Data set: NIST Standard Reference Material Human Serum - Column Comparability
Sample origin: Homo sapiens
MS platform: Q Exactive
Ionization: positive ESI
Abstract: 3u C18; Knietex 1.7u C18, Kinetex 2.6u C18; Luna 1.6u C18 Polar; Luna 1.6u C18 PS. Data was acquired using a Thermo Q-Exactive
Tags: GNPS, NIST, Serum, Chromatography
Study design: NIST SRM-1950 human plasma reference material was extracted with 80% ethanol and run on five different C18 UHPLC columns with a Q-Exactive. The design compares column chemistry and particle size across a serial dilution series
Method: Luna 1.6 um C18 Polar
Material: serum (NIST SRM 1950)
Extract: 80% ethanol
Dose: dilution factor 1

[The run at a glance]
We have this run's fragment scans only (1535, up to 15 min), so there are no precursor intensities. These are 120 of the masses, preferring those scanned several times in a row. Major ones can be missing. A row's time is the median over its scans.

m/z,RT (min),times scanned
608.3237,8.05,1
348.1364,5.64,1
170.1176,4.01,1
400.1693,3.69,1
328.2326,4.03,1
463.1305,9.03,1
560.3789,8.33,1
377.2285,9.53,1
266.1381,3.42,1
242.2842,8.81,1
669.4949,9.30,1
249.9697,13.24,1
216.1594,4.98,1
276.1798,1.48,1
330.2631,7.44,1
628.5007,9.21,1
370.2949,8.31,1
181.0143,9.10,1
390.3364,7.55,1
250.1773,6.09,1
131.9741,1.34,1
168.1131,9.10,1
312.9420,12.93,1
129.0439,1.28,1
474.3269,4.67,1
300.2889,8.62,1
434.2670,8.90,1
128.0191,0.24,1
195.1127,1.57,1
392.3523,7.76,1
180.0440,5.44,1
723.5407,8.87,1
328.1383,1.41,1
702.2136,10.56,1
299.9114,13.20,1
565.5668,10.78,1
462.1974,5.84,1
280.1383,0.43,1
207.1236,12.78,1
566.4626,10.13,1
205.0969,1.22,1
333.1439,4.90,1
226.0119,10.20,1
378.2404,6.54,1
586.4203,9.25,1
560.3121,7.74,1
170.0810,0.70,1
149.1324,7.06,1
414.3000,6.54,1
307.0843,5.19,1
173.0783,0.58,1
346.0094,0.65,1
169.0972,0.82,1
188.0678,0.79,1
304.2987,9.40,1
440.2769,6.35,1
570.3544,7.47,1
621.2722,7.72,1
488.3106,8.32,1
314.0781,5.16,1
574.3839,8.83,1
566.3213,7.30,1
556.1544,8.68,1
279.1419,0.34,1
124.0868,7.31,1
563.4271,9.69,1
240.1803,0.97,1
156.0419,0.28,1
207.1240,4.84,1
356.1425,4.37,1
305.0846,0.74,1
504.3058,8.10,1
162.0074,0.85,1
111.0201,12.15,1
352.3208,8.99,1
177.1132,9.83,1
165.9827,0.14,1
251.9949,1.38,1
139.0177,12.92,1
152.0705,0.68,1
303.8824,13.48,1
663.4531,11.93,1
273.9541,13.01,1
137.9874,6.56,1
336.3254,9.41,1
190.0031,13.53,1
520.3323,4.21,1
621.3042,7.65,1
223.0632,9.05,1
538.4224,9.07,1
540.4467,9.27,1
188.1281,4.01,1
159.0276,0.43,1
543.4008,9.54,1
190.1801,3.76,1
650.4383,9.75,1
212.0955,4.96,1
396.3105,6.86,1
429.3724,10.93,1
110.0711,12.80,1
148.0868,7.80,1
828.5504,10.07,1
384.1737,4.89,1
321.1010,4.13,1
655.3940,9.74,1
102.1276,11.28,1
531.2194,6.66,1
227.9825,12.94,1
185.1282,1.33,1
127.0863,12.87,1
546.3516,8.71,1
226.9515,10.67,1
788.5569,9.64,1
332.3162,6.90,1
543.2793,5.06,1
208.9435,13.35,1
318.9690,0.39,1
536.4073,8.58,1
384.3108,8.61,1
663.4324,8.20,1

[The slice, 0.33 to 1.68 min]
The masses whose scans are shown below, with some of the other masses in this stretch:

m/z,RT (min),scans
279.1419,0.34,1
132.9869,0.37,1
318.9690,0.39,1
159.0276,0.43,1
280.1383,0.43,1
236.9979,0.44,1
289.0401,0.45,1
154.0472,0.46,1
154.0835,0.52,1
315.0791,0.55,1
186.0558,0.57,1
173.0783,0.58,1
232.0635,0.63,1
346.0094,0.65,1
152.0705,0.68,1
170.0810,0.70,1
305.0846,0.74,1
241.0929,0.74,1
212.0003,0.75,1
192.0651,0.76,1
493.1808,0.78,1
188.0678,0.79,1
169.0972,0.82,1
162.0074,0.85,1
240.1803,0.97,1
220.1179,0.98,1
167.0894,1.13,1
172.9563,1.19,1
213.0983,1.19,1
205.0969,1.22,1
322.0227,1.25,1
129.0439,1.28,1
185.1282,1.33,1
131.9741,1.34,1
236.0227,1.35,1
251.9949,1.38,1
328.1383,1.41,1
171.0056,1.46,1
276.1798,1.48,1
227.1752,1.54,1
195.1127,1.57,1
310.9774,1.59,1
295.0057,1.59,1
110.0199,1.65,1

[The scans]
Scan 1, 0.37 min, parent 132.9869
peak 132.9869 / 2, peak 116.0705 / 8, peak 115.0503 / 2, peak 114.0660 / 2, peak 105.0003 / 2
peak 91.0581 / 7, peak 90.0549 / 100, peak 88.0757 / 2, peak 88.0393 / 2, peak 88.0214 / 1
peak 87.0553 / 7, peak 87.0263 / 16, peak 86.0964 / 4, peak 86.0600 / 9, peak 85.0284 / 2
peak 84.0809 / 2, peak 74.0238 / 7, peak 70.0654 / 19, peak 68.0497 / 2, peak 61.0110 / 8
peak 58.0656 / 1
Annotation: No formula scored well. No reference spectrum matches.

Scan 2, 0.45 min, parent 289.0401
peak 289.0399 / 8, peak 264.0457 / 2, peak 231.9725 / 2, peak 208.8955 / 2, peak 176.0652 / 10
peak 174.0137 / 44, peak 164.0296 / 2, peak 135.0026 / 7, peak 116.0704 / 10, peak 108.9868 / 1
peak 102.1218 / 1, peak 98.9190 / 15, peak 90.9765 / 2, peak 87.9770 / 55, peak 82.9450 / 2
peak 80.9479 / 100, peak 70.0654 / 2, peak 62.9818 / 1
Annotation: Likely inorganic or metal-containing ion.

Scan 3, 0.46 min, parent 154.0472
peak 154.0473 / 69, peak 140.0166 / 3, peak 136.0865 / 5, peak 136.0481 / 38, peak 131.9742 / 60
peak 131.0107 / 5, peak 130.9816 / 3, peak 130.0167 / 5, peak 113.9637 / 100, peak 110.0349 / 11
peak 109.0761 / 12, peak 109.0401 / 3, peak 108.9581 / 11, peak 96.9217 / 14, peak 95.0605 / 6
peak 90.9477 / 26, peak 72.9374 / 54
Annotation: Small ions: 110.0349 C4H4N3O+. No formula scored well. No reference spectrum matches.

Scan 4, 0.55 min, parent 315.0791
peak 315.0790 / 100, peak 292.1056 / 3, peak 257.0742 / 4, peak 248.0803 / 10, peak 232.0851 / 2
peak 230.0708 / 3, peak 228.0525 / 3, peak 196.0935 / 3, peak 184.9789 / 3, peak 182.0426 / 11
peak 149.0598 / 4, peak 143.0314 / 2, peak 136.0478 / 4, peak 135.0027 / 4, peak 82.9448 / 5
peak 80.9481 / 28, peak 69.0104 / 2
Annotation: Composition C10H16N2NaO8+; not identified further. Another ion of the same compound would help confirm this.

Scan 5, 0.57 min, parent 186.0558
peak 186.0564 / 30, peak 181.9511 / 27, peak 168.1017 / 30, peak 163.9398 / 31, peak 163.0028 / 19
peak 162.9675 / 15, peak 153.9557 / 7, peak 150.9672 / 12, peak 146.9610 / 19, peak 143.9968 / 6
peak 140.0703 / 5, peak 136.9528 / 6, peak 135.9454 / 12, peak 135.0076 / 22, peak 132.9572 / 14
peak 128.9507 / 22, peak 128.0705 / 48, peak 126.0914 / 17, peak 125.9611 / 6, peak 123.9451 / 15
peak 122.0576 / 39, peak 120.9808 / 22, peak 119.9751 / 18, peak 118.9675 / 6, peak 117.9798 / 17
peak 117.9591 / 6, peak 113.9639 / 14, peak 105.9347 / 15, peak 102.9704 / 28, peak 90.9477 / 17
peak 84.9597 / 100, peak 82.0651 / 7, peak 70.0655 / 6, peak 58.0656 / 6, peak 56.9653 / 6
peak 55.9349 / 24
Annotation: No formula scored well. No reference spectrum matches.

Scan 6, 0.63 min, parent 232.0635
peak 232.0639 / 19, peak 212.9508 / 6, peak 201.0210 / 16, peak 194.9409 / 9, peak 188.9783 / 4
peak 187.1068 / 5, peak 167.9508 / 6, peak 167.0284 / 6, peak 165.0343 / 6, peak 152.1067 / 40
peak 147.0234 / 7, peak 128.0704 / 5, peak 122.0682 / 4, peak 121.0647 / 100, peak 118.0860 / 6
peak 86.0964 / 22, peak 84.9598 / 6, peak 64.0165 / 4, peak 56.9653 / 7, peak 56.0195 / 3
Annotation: [M+H]+ of C9H13NO4S; best candidate, uncertain: N-Methyltyramine sulfate, CNCCc1ccc(OS(=O)(=O)O)cc1. The call may need more than this one scan.
Possible structures for C9H13NO4S [M+H]+ (probability): N-Methyltyramine sulfate, CNCCc1ccc(OS(=O)(=O)O)cc1 (0.65); other (0.35)
Peak formulas, by exact mass: 86.0964: C5H12N+ (C4H2O4S lost); 118.0860: C5H12NO2+ (C4H2O2S lost); 121.0647: C8H9O+ (CH5NO3S lost); 128.0704: C6H10NO2+ (C3H4O2S lost); 152.1067: C9H14NO+ (SO3 lost); 201.0210: C8H9O4S+ (CH5N lost); 232.0639: precursor

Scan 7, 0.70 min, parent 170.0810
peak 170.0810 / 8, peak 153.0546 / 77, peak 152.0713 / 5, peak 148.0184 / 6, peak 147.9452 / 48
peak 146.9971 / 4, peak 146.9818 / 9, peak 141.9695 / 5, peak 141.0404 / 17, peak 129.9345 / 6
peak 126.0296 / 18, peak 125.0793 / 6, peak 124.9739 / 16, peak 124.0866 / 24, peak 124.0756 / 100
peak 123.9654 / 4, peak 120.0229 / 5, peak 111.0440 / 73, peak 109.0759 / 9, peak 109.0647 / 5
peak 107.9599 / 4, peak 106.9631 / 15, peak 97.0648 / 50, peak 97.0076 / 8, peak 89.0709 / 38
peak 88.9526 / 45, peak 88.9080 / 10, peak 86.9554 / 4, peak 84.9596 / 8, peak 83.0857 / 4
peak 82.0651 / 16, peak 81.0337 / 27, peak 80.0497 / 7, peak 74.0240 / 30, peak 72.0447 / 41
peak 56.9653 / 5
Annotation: Ion C8H12NO3+, likely [M+H]+ of C8H11NO3; structure open.
Peak formulas, by exact mass: 72.0447: C3H6NO+ (C5H6O2 lost); 74.0240: C2H4NO2+ (C6H8O lost); 80.0497: C5H6N+ (C3H6O3 lost); 81.0337: C5H5O+ (C3H7NO2 lost); 82.0651: C5H8N+ (C3H4O3 lost); 83.0857: C6H11+ (C2HNO3 lost); 97.0648: C6H9O+ (C2H3NO2 lost); 109.0647: C7H9O+ (CH3NO2 lost); 111.0440: C6H7O2+ (C2H5NO lost); 124.0756: C7H10NO+ (CH2O2 lost); 152.0713: C8H10NO2+ (H2O lost); 153.0546: C8H9O3+ (NH3 lost); 170.0810: precursor

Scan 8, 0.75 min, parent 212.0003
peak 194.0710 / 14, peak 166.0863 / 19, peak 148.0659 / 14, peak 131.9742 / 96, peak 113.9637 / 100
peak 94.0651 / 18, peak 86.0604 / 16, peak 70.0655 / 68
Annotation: No formula scored well. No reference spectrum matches.

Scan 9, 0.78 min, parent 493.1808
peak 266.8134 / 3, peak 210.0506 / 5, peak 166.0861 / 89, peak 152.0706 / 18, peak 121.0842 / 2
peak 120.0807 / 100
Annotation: Tentatively NC(Cc1cnc[nH]1)C(=O)NC(Cc1c[nH]c2ccccc12)C(=O)NC(CCC(=O)O)C(=O)O or a related isomer (C22H26N6O6, [M+Na]+). Another ion of the same compound would help confirm this.
Peak formulas, by exact mass: 120.0807: C8H10N+; 152.0706: C8H10NO2+; 166.0861: C9H12NO2+; 210.0506: C8H8N3O4+

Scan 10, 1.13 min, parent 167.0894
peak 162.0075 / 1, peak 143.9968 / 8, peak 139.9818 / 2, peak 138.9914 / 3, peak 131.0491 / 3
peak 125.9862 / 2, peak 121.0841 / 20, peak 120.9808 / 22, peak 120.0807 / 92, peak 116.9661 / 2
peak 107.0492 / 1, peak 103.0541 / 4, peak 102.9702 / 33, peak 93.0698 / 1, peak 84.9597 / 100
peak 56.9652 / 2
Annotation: Composition C9H12NO2+; not identified further. What was isolated is the M+1 isotope of that ion.

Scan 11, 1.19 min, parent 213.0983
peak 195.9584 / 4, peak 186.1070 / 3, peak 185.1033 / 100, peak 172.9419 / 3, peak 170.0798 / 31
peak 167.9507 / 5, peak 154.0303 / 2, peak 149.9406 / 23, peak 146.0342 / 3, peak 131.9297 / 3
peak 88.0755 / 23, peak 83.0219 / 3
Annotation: Ion C8H13N4O3+, likely [M+H]+ of C8H12N4O3; structure open.
Possible structures for C8H12N4O3 [M+H]+ (probability): CN(C=O)c1c(N)n(C)c(=O)n(C)c1=O (0.38); other (0.62)
Peak formulas, by exact mass: 88.0755: C4H10NO+ (C4H3N3O2 lost); 170.0798: C6H10N4O2+•; 185.1033: C7H13N4O2+ (CO lost)

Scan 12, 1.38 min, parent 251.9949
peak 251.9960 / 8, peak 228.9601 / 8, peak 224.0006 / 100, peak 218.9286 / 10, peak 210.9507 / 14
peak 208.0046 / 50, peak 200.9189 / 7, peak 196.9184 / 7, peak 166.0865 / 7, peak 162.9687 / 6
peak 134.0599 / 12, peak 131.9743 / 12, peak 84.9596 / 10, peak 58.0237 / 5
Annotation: Losses from the precursor: CO to 224.0006, CO2 to 208.0046. No formula scored well. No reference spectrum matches.

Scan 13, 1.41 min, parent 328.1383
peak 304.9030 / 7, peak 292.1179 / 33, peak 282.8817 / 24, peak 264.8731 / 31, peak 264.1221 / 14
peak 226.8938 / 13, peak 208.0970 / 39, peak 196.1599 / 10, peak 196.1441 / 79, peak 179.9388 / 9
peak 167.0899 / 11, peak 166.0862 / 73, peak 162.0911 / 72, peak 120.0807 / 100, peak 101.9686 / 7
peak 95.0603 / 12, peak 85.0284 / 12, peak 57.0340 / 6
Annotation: Ion formula probably C15H22NO7+.
Peak formulas, by exact mass: 57.0340: C3H5O+; 85.0284: C4H5O2+; 120.0807: C8H10N+; 162.0911: C10H12NO+ (C5H10O6 lost); 166.0862: C9H12NO2+ (C6H10O5 lost); 208.0970: C11H14NO3+ (C4H8O4 lost); 264.1221: C14H18NO4+ (CH2O2 + H2O lost); 292.1179: C15H18NO5+ (2 H2O lost)

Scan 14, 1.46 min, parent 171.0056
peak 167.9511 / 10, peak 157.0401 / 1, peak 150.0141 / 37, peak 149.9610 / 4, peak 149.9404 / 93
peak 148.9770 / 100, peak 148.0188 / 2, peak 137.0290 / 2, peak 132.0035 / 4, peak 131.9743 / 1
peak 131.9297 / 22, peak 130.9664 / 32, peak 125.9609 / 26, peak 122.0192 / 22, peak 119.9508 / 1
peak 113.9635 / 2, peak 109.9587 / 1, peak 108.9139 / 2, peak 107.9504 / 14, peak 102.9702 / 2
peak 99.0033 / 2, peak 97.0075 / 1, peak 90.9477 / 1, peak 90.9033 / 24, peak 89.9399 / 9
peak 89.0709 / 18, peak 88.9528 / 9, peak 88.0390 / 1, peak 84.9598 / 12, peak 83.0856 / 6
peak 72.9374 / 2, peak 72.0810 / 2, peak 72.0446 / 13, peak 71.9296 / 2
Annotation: Likely inorganic or metal-containing ion.

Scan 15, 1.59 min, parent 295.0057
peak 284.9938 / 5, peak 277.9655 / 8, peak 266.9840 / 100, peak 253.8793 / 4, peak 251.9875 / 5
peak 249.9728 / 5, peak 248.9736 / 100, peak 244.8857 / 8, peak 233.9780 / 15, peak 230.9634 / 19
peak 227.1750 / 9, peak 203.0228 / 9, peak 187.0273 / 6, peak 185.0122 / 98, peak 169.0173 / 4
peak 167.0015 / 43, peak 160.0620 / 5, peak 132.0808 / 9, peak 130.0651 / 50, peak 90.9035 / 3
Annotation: No formula scored well. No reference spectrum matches.

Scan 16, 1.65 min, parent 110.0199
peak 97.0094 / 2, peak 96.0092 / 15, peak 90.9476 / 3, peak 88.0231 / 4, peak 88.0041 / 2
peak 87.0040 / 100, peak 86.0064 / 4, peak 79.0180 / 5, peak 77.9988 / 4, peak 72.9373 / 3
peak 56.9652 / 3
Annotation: Likely inorganic or metal-containing ion.

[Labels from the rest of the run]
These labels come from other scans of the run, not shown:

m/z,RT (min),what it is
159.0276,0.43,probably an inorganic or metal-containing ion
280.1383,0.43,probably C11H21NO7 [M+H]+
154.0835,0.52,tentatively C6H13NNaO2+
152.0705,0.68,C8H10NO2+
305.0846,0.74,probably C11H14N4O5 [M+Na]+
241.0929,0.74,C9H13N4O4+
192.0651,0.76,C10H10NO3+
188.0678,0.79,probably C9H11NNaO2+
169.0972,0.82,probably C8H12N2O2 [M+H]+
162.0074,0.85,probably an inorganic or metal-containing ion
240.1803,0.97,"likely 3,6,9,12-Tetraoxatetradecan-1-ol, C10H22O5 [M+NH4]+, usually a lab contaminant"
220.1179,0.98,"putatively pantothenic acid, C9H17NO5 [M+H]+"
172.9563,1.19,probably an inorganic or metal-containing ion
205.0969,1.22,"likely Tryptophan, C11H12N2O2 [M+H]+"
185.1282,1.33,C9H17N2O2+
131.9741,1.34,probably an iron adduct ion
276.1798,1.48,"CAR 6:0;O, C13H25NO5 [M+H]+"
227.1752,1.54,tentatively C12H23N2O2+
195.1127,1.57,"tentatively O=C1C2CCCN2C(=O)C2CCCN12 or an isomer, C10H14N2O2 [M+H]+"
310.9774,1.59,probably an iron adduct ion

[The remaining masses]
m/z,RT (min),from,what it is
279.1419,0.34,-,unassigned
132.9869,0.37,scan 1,unassigned
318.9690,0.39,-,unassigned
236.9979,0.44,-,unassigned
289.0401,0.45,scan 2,probably an inorganic or metal-containing ion
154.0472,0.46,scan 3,unassigned
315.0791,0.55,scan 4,probably C10H16N2NaO8+
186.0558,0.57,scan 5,unassigned
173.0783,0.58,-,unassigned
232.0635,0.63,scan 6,"tentatively N-Methyltyramine sulfate, C9H13NO4S [M+H]+"
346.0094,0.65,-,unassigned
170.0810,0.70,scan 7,probably C8H11NO3 [M+H]+
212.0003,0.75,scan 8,unassigned
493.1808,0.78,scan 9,"tentatively NC(Cc1cnc[nH]1)C(=O)NC(Cc1c[nH]c2ccccc12)C(=O)NC(CCC(=O)O)C(=O)O or an isomer, C22H26N6O6 [M+Na]+"
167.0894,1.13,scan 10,perhaps an isotope peak of C9H12NO2+
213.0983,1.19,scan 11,probably C8H12N4O3 [M+H]+
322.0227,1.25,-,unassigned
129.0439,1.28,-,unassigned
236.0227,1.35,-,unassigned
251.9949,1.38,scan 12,unassigned
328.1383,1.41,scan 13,tentatively C15H22NO7+
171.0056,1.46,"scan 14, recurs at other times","probably an inorganic or metal-containing ion (perhaps background, or a peak's tail)"
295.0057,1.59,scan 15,unassigned
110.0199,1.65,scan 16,probably an inorganic or metal-containing ion